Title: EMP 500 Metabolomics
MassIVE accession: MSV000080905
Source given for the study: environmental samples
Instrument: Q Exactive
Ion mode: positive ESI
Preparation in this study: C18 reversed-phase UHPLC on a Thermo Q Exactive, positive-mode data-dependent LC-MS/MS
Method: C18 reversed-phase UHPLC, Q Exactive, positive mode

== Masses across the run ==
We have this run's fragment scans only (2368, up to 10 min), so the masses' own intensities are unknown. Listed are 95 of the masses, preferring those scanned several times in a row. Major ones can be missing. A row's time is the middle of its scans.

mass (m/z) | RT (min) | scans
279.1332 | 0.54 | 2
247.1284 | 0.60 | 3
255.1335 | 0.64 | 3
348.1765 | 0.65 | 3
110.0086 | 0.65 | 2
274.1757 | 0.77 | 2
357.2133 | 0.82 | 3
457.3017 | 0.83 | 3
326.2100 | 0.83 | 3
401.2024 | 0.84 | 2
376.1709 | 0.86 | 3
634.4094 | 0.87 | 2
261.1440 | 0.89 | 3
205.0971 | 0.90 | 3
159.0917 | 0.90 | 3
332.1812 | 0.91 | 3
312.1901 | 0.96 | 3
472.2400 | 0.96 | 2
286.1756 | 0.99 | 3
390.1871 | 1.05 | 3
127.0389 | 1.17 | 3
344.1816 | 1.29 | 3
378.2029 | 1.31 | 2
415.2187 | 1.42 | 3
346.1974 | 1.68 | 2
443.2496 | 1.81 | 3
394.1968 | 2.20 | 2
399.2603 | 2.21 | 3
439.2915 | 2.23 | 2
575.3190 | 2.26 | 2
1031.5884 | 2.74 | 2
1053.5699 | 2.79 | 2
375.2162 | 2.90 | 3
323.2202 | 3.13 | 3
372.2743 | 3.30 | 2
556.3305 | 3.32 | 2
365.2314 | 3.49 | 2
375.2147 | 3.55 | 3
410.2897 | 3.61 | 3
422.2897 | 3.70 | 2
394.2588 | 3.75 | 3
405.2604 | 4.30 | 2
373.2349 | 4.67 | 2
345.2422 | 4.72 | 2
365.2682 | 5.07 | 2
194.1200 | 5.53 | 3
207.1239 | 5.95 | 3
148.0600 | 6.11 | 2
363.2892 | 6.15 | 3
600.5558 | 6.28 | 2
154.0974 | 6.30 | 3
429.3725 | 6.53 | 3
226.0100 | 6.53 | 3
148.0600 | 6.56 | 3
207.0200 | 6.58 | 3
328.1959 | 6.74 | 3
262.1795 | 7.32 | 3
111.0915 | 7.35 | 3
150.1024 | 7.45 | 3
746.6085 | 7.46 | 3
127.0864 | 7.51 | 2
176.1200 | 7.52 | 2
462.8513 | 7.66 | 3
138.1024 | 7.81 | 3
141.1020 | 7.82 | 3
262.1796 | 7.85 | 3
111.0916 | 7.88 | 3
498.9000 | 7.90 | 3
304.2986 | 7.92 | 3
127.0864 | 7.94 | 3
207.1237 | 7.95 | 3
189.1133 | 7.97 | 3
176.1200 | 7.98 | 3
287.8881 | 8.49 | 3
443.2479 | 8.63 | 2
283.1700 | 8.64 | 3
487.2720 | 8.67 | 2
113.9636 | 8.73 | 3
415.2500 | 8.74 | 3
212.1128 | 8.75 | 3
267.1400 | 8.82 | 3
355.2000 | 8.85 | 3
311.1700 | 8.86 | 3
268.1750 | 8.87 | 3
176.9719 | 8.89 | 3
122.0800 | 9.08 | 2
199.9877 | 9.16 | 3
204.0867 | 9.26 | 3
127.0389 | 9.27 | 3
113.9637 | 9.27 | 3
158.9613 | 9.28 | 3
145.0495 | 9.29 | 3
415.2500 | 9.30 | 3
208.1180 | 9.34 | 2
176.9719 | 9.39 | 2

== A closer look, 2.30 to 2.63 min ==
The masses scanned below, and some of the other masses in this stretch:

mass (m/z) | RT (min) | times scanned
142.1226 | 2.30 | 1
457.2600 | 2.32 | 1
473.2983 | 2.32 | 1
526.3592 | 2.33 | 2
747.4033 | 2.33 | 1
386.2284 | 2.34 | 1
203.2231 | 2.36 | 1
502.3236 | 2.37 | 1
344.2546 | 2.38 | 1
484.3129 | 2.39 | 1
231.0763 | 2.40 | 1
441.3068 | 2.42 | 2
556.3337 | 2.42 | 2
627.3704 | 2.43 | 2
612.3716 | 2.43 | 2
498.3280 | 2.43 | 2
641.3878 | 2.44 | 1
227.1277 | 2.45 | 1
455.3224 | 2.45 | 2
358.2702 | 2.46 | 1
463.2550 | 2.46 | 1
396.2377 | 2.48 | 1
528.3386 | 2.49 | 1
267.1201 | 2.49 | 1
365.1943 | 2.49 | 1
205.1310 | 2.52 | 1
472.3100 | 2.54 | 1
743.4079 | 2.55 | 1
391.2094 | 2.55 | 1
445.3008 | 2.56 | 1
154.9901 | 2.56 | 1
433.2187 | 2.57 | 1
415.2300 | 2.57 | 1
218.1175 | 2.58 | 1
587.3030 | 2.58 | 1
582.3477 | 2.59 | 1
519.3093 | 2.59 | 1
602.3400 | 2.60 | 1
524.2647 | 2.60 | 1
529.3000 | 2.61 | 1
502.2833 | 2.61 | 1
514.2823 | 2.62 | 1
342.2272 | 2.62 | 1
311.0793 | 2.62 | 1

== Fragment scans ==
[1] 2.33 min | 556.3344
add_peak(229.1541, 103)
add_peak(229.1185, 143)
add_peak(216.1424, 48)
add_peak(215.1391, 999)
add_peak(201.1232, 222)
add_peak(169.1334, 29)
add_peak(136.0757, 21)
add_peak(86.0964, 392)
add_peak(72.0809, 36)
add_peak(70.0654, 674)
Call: Tentative composition C26H46N5O8+. (p = 0.74).
Annotated peaks:
  70.0654 C4H8N+
  86.0964 C5H12N+
  201.1232 C9H17N2O3+
  215.1391 C10H19N2O3+
  229.1185 C10H17N2O4+
  229.1541 C11H21N2O3+

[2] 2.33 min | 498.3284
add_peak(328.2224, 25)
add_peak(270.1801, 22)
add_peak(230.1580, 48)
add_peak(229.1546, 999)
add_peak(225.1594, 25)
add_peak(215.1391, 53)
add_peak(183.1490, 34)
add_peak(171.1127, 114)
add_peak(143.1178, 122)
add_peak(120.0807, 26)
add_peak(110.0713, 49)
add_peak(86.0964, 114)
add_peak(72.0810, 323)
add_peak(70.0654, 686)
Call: Tentatively CCC(C)C(N)C(=O)NC(C(=O)N1CCCC1C(=O)NC(C(=O)NC(C)C(=O)O)C(C)C)C(C)C or a related isomer (C24H43N5O6, [M+H]+). (p = 0.51).
Annotated peaks:
  70.0654 C4H8N+
  72.0810 C4H10N+
  86.0964 C5H12N+
  110.0713 C5H8N3+
  143.1178 C7H15N2O+
  171.1127 C8H15N2O2+
  215.1391 C10H19N2O3+
  229.1546 C11H21N2O3+

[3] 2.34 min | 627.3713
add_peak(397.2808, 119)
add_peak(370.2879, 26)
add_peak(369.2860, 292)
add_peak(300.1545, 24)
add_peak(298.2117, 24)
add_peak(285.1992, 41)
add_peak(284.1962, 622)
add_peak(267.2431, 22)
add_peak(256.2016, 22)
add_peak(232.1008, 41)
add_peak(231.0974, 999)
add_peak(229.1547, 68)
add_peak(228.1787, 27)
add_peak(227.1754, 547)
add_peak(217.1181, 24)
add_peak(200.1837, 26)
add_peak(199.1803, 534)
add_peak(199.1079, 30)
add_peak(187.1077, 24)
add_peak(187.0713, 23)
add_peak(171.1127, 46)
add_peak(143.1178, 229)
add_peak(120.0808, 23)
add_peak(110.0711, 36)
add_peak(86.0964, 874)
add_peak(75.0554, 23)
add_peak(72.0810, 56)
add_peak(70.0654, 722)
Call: Tentative composition C29H51N6O9+. A better scan would help confirm this. (p = 0.73).
Annotated peaks:
  70.0654 C4H8N+
  72.0810 C4H10N+
  86.0964 C5H12N+
  143.1178 C7H15N2O+
  171.1127 C8H15N2O2+
  199.1803 C11H23N2O+
  227.1754 C12H23N2O2+
  229.1547 C11H21N2O3+
  231.0974 C9H15N2O5+
  284.1962 C14H26N3O3+
  369.2860 C19H37N4O3+

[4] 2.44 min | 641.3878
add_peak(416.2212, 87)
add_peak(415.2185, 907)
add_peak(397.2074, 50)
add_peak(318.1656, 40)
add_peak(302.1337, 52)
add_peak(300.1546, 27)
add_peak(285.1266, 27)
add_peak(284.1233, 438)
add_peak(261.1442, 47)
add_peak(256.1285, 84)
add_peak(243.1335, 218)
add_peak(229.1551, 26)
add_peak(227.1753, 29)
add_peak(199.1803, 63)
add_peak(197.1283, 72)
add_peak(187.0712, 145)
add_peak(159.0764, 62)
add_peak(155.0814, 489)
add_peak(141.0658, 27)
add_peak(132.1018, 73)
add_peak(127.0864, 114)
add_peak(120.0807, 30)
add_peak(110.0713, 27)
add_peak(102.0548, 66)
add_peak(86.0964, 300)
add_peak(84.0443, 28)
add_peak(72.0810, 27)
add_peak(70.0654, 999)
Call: C30H53N6O9+; most likely C30H52N6O9 as [M+H]+. No structure assigned. (p = 0.93).
Annotated peaks:
  70.0654 C4H8N+
  86.0964 C5H12N+
  102.0548 C4H8NO2+
  127.0864 C6H11N2O+
  132.1018 C6H14NO2+
  155.0814 C7H11N2O2+
  159.0764 C6H11N2O3+
  187.0712 C7H11N2O4+
  197.1283 C10H17N2O2+
  199.1803 C11H23N2O+
  243.1335 C11H19N2O4+
  256.1285 C11H18N3O4+
  261.1442 C11H21N2O5+
  284.1233 C12H18N3O5+
  302.1337 C12H20N3O6+
  397.2074 C18H29N4O6+
  415.2185 C18H31N4O7+

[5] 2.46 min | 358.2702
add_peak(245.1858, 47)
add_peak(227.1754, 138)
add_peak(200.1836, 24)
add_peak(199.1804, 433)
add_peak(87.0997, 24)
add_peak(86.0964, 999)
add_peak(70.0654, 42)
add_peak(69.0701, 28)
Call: C18H36N3O4+; most likely C18H35N3O4 as [M+H]+. No structure assigned. (p = 0.99).
Annotated peaks:
  70.0654 C4H8N+
  86.0964 C5H12N+
  199.1804 C11H23N2O+
  227.1754 C12H23N2O2+
  245.1858 C12H25N2O3+
Ranked candidates for C18H35N3O4 [M+H]+:
  Leu-leu-leu, CC(C)CC(N)C(=O)NC(CC(C)C)C(=O)NC(CC(C)C)C(=O)O: 0.15
  Ile-Ile-Ile, CCC(C)C(N)C(=O)NC(C(=O)NC(C(=O)O)C(C)CC)C(C)CC: 0.04
  none of these: 0.81

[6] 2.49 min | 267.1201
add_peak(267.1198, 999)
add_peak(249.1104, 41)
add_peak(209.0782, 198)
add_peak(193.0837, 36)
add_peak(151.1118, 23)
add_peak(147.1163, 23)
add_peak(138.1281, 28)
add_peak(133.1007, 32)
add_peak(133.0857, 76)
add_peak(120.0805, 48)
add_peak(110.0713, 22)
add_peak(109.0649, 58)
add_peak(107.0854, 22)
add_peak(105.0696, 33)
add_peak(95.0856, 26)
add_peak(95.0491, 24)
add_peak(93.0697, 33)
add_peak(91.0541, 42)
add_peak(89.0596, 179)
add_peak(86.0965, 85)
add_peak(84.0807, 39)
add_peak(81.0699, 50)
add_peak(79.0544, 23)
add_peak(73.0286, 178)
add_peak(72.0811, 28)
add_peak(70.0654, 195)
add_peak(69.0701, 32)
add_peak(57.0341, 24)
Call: Tentative formulas, best first: C10H15N6O3+ 0.66. Top candidate: [M+H]+ of C10H14N6O3. Under C10H15N6O3+: assigned product ions: 249.1104 C10H13N6O2+, 209.0782 C7H9N6O2+, 193.0837 C7H9N6O+, 133.0857 C6H13O3+, 110.0713 C5H8N3+, 95.0491 C6H7O+, 89.0596 C4H9O2+, 86.0965 C5H12N+, 84.0807 C5H10N+, 81.0699 C6H9+, 79.0544 C6H7+, 73.0286 C3H5O2+, 72.0811 C4H10N+, 70.0654 C4H8N+, 69.0701 C5H9+, 57.0341 C3H5O+. Losses from the precursor: H2O to 249.1104.

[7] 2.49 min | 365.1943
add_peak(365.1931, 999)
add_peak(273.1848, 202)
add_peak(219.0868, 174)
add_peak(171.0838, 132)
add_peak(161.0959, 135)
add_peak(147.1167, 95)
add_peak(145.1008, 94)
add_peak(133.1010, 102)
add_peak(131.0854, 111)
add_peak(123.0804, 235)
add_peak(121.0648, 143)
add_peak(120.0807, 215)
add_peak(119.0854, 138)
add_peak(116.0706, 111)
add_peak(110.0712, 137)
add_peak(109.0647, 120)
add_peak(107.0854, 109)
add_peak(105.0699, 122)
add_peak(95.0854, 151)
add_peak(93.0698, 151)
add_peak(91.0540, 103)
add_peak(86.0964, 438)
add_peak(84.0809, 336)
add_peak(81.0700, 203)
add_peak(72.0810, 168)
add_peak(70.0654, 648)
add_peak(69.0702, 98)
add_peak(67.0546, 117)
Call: Small ions: 147.1167 C11H15+, 145.1008 C11H13+, 133.1010 C10H13+, 131.0854 C10H11+, 123.0804 C8H11O+, 121.0648 C8H9O+, 120.0807 C8H10N+, 119.0854 C9H11+, 116.0706 C5H10NO2+, 110.0712 C5H8N3+, 109.0647 C7H9O+, 107.0854 C8H11+, 105.0699 C8H9+, 95.0854 C7H11+, 93.0698 C7H9+, 91.0540 C7H7+, 86.0964 C5H12N+, 84.0809 C5H10N+, 81.0700 C6H9+, 72.0810 C4H10N+, 70.0654 C4H8N+, 69.0702 C5H9+, 67.0546 C5H7+.

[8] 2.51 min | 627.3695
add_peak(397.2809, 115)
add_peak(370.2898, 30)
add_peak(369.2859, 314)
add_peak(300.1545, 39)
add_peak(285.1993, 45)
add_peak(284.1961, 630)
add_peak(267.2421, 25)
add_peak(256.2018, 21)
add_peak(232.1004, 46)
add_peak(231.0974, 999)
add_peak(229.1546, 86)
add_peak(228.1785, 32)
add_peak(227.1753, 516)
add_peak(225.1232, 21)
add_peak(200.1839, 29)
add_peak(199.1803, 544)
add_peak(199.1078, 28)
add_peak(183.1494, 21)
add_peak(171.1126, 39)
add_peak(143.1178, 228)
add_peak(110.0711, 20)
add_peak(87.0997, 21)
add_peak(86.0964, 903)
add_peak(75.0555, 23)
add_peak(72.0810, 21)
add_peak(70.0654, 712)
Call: Tentative formulas, best first: C29H51N6O9+ 0.16. Small ions: 143.1178 C7H15N2O+, 86.0964 C5H12N+, 70.0654 C4H8N+.

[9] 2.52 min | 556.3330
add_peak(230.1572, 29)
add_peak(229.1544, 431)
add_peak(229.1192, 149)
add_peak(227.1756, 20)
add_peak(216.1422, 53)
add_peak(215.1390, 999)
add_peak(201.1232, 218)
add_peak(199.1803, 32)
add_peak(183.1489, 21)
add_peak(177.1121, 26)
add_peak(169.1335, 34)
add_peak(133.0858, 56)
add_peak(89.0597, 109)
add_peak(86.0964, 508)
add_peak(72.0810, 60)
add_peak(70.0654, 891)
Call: Tentative composition C26H46N5O8+. (p = 0.74).
Annotated peaks:
  70.0654 C4H8N+
  72.0810 C4H10N+
  86.0964 C5H12N+
  89.0597 C4H9O2+
  133.0858 C6H13O3+
  201.1232 C9H17N2O3+
  215.1390 C10H19N2O3+
  229.1192 C10H17N2O4+
  229.1544 C11H21N2O3+

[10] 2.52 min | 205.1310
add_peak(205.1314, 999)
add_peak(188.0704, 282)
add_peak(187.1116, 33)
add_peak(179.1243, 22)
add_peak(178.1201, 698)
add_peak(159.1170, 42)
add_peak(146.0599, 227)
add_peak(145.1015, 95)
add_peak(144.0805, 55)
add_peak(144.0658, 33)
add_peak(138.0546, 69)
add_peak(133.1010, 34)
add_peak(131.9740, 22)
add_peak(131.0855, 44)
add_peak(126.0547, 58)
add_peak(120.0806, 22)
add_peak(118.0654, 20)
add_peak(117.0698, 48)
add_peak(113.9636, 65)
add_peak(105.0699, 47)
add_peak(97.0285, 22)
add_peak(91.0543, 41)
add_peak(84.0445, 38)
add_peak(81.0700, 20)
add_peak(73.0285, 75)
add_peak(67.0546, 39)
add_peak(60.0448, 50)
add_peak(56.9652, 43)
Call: Tentative composition C10H18N2NaO+. (p = 0.77).
Annotated peaks:
  60.0448 C2H6NO+
  67.0546 C5H7+
  84.0445 C4H6NO+
  91.0543 C7H7+
  105.0699 C8H9+
  117.0698 C9H9+
  131.0855 C10H11+
  133.1010 C10H13+
  178.1201 C9H17NNaO+ (loss of HCN)
  205.1314 precursor

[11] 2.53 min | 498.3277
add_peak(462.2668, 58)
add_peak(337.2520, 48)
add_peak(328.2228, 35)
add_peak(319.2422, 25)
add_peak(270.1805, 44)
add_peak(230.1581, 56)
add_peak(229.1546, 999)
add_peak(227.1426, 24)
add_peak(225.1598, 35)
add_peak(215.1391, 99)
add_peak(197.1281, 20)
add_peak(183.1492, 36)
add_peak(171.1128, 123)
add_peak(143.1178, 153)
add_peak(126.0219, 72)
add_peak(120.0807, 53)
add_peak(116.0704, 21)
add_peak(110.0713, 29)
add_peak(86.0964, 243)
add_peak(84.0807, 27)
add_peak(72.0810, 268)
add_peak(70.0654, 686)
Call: Tentatively CCC(C)C(N)C(=O)NC(C(=O)N1CCCC1C(=O)NC(C(=O)NC(C)C(=O)O)C(C)C)C(C)C or a related isomer (C24H43N5O6, [M+H]+). (p = 0.51). Class: Polypeptides.
Annotated peaks:
  70.0654 C4H8N+
  72.0810 C4H10N+
  86.0964 C5H12N+
  120.0807 C8H10N+
  143.1178 C7H15N2O+
  171.1128 C8H15N2O2+
  215.1391 C10H19N2O3+
  229.1546 C11H21N2O3+
  270.1805 C13H24N3O3+

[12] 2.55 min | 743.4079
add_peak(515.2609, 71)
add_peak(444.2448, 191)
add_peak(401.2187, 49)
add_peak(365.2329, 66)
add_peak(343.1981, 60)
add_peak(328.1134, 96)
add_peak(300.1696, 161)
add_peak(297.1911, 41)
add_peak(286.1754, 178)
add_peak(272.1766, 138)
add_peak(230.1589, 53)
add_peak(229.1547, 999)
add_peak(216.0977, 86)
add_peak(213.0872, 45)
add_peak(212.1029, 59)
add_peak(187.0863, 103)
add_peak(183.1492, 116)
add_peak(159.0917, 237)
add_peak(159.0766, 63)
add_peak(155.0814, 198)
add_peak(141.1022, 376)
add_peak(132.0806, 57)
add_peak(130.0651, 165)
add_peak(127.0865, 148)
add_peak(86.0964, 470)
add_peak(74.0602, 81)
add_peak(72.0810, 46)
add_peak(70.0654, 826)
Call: Small ions: 159.0917 C10H11N2+, 159.0766 C6H11N2O3+, 155.0814 C7H11N2O2+, 141.1022 C7H13N2O+, 132.0806 C9H10N+, 130.0651 C9H8N+, 127.0865 C6H11N2O+, 86.0964 C5H12N+, 74.0602 C3H8NO+, 70.0654 C4H8N+.

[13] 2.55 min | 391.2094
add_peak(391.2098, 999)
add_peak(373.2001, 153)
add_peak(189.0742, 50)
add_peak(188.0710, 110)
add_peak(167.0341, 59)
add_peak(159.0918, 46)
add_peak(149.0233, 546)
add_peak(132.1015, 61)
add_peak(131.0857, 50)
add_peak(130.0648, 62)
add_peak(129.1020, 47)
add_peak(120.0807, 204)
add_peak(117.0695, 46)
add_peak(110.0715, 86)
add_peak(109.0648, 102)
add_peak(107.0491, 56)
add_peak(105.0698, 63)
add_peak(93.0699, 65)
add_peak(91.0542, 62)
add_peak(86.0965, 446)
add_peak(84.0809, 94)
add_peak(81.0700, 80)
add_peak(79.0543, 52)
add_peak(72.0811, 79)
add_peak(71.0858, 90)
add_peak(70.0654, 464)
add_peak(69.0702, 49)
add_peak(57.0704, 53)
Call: Losses from the precursor: H2O to 373.2001. Small ions: 159.0918 C10H11N2+, 131.0857 C10H11+, 130.0648 C9H8N+, 120.0807 C8H10N+, 117.0695 C9H9+, 109.0648 C7H9O+, 107.0491 C7H7O+, 105.0698 C8H9+, 93.0699 C7H9+, 91.0542 C7H7+, 86.0965 C5H12N+, 84.0809 C5H10N+, 81.0700 C6H9+, 79.0543 C6H7+, 72.0811 C4H10N+, 71.0858 C5H11+, 70.0654 C4H8N+, 69.0702 C5H9+, 57.0704 C4H9+.

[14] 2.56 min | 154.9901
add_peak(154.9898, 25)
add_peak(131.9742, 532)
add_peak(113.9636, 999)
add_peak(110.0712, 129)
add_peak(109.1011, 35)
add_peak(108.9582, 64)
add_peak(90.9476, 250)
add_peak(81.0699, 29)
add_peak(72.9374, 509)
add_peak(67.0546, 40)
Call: Likely inorganic or metal-containing ion. (p = 0.80)

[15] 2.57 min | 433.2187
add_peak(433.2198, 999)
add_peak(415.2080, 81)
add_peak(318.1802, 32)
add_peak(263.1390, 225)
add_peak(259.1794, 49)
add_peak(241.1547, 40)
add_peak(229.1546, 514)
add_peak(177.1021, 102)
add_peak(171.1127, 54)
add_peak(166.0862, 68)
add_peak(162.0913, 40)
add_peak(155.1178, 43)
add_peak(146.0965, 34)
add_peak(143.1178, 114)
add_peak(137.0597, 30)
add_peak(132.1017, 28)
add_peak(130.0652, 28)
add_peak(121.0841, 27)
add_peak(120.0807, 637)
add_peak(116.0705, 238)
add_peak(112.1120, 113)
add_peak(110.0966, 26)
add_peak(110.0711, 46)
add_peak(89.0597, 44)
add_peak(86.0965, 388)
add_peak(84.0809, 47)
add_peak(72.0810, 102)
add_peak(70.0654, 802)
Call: Tentative formulas, best first: C20H29N6O5+ 0.48; C19H33N2O9+ 0.17. Losses from the precursor: H2O to 415.2080. Small ions: 171.1127 C8H15N2O2+, 155.1178 C8H15N2O+, 143.1178 C7H15N2O+, 120.0807 C8H10N+, 116.0705 C5H10NO2+, 112.1120 C7H14N+, 110.0711 C5H8N3+, 89.0597 C4H9O2+, 86.0965 C5H12N+, 84.0809 C5H10N+, 72.0810 C4H10N+, 70.0654 C4H8N+.

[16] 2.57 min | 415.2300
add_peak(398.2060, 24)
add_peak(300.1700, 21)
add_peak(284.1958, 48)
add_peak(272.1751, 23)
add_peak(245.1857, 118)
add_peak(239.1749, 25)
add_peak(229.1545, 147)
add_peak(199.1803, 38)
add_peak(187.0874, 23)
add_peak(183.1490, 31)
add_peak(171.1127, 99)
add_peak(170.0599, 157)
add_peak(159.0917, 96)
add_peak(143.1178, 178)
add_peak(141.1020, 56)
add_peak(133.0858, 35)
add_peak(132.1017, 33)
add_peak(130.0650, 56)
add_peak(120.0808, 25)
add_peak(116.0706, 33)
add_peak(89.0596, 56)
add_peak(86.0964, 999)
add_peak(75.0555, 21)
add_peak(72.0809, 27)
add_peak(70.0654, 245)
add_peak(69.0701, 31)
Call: Tentative formulas, best first: C17H31N6O6+ 0.33. Small ions: 171.1127 C8H15N2O2+, 159.0917 C10H11N2+, 143.1178 C7H15N2O+, 130.0650 C9H8N+, 89.0596 C4H9O2+, 86.0964 C5H12N+, 70.0654 C4H8N+.

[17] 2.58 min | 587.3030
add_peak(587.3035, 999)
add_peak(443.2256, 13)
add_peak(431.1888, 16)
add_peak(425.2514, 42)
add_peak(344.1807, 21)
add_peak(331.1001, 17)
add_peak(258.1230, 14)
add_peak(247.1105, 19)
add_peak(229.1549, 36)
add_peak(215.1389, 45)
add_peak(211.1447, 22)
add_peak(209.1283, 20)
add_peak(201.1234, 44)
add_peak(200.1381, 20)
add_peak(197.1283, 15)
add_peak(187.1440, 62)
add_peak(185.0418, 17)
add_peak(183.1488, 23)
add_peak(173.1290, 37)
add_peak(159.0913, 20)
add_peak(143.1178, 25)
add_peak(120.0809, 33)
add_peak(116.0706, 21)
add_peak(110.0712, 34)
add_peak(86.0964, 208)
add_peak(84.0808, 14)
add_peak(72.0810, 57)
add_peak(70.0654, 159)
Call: Tentative formulas, best first: C25H43N6O10+ 0.13. Losses from the precursor: C6H10O5 to 425.2514. Small ions: 159.0913 C10H11N2+, 143.1178 C7H15N2O+, 120.0809 C8H10N+, 116.0706 C5H10NO2+, 110.0712 C5H8N3+, 86.0964 C5H12N+, 84.0808 C5H10N+, 72.0810 C4H10N+, 70.0654 C4H8N+.

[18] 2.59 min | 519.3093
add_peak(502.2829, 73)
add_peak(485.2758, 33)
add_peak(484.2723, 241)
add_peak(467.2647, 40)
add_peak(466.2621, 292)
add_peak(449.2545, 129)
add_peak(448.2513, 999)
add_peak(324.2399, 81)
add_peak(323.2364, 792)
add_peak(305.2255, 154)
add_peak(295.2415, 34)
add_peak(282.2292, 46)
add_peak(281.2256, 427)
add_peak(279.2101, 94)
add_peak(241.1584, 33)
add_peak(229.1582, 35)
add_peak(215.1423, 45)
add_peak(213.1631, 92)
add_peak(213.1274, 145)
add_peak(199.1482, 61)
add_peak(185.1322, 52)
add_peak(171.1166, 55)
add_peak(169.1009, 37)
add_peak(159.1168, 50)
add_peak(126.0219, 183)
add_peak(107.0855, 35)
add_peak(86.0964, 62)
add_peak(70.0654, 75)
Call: Likely CC(CC(=O)NCCS(=O)(=O)O)C1CCC2C3C(O)CC4CC(O)CCC4(C)C3CC(O)C12C or a close isomer (C25H43NO7S, [M+NH4]+). (p = 0.83). Class: Steroids and steroid derivatives.
Annotated peaks:
  70.0654 C4H8N+
  86.0964 C5H12N+
  126.0219 C2H8NO3S+
  159.1168 C12H15+
  171.1166 C13H15+
  185.1322 C14H17+
  199.1482 C15H19+
  213.1274 C15H17O+
  213.1631 C16H21+
  215.1423 C15H19O+
  281.2256 C21H29+
  448.2513 C25H38NO4S+
  466.2621 C25H40NO5S+ (loss of 2 H2O + NH3)
  484.2723 C25H42NO6S+ (loss of H2O + NH3)
  502.2829 C25H44NO7S+ (loss of NH3)
Ranked candidates for C25H43NO7S [M+NH4]+:
  CC(CC(=O)NCCS(=O)(=O)O)C1CCC2C3C(O)CC4CC(O)CCC4(C)C3CC(O)C12C: 0.13
  none of these: 0.87

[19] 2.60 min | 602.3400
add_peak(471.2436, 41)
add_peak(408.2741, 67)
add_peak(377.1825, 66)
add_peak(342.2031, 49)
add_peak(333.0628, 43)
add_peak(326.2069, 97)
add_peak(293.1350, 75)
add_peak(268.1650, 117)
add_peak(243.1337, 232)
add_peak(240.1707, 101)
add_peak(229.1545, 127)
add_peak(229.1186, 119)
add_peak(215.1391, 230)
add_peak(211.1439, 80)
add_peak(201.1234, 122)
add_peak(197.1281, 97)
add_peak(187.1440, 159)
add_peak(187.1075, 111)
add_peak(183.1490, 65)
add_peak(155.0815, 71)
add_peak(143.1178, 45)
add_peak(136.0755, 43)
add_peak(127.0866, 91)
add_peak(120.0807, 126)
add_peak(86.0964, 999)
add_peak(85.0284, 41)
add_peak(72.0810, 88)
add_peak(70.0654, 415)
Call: Tentative composition C27H48N5O10+. (p = 0.59).
Annotated peaks:
  70.0654 C4H8N+
  72.0810 C4H10N+
  85.0284 C4H5O2+
  86.0964 C5H12N+
  120.0807 C8H10N+
  127.0866 C6H11N2O+
  136.0755 C8H10NO+
  143.1178 C7H15N2O+
  155.0815 C7H11N2O2+
  183.1490 C10H19N2O+
  187.1075 C8H15N2O3+
  187.1440 C9H19N2O2+
  197.1281 C10H17N2O2+
  201.1234 C9H17N2O3+
  211.1439 C11H19N2O2+
  215.1391 C10H19N2O3+
  229.1186 C10H17N2O4+
  229.1545 C11H21N2O3+
  240.1707 C12H22N3O2+
  243.1337 C11H19N2O4+
  268.1650 C13H22N3O3+
  293.1350 C11H21N2O7+
  326.2069 C16H28N3O4+
  342.2031 C16H28N3O5+
  471.2436 C21H35N4O8+

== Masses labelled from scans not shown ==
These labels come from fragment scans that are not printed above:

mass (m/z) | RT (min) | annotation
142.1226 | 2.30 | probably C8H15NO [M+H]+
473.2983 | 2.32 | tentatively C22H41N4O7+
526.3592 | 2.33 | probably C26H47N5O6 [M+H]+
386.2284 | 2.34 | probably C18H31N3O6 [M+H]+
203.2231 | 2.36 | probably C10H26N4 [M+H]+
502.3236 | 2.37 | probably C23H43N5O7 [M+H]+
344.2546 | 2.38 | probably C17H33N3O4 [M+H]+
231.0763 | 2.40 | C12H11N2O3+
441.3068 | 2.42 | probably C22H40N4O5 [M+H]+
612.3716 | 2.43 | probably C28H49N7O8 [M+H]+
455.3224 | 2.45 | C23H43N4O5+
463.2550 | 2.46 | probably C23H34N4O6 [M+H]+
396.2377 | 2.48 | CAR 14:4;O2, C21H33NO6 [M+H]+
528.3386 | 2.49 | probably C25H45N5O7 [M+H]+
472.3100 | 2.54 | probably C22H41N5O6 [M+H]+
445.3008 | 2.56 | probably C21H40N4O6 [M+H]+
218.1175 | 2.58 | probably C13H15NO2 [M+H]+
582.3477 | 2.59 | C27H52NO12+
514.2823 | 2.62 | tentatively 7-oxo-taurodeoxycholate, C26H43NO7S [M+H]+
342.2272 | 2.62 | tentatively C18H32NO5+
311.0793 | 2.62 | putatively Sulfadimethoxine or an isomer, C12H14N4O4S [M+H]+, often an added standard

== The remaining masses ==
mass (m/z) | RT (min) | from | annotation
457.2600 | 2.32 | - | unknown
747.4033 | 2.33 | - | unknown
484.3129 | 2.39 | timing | probably [M+H-H2O]+ of the molecule that gives 502.3236 (C23H43N5O7)
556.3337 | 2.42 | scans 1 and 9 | tentatively C26H46N5O8+
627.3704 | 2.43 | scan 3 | tentatively C29H51N6O9+
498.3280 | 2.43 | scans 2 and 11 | tentatively CCC(C)C(N)C(=O)NC(C(=O)N1CCCC1C(=O)NC(C(=O)NC(C)C(=O)O)C(C)C)C(C)C or an isomer, C24H43N5O6 [M+H]+
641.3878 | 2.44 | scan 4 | probably C30H52N6O9 [M+H]+
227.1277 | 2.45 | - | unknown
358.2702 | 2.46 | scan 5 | probably C18H35N3O4 [M+H]+
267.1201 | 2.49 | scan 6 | unknown
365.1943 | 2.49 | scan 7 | unknown
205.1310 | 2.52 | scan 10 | tentatively C10H18N2NaO+
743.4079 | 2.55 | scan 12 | unknown
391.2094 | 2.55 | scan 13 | unknown
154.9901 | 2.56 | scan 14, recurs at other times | probably an inorganic or metal-containing ion (perhaps background, or a peak's tail)
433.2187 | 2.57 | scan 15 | unknown
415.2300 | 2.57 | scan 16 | unknown
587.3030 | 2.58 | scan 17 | unknown
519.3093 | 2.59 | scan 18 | likely CC(CC(=O)NCCS(=O)(=O)O)C1CCC2C3C(O)CC4CC(O)CCC4(C)C3CC(O)C12C or an isomer, C25H43NO7S [M+NH4]+
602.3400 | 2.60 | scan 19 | tentatively C27H48N5O10+
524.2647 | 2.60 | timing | probably [M+Na]+ of the molecule that gives 519.3093 (C25H43NO7S)
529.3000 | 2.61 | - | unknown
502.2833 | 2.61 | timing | probably [M+H]+ of the molecule that gives 519.3093 (C25H43NO7S)

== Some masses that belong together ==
- At 2.37 min, 2 masses probably come from one molecule, C23H43N5O7: 502.3236 [M+H]+ and 484.3129 [M+H-H2O]+.
- At 2.59 min, 3 masses probably come from one molecule, likely CC(CC(=O)NCCS(=O)(=O)O)C1CCC2C3C(O)CC4CC(O)CCC4(C)C3CC(O)C12C or an isomer (C25H43NO7S): 519.3093 [M+NH4]+, 502.2833 [M+H]+ and 524.2647 [M+Na]+.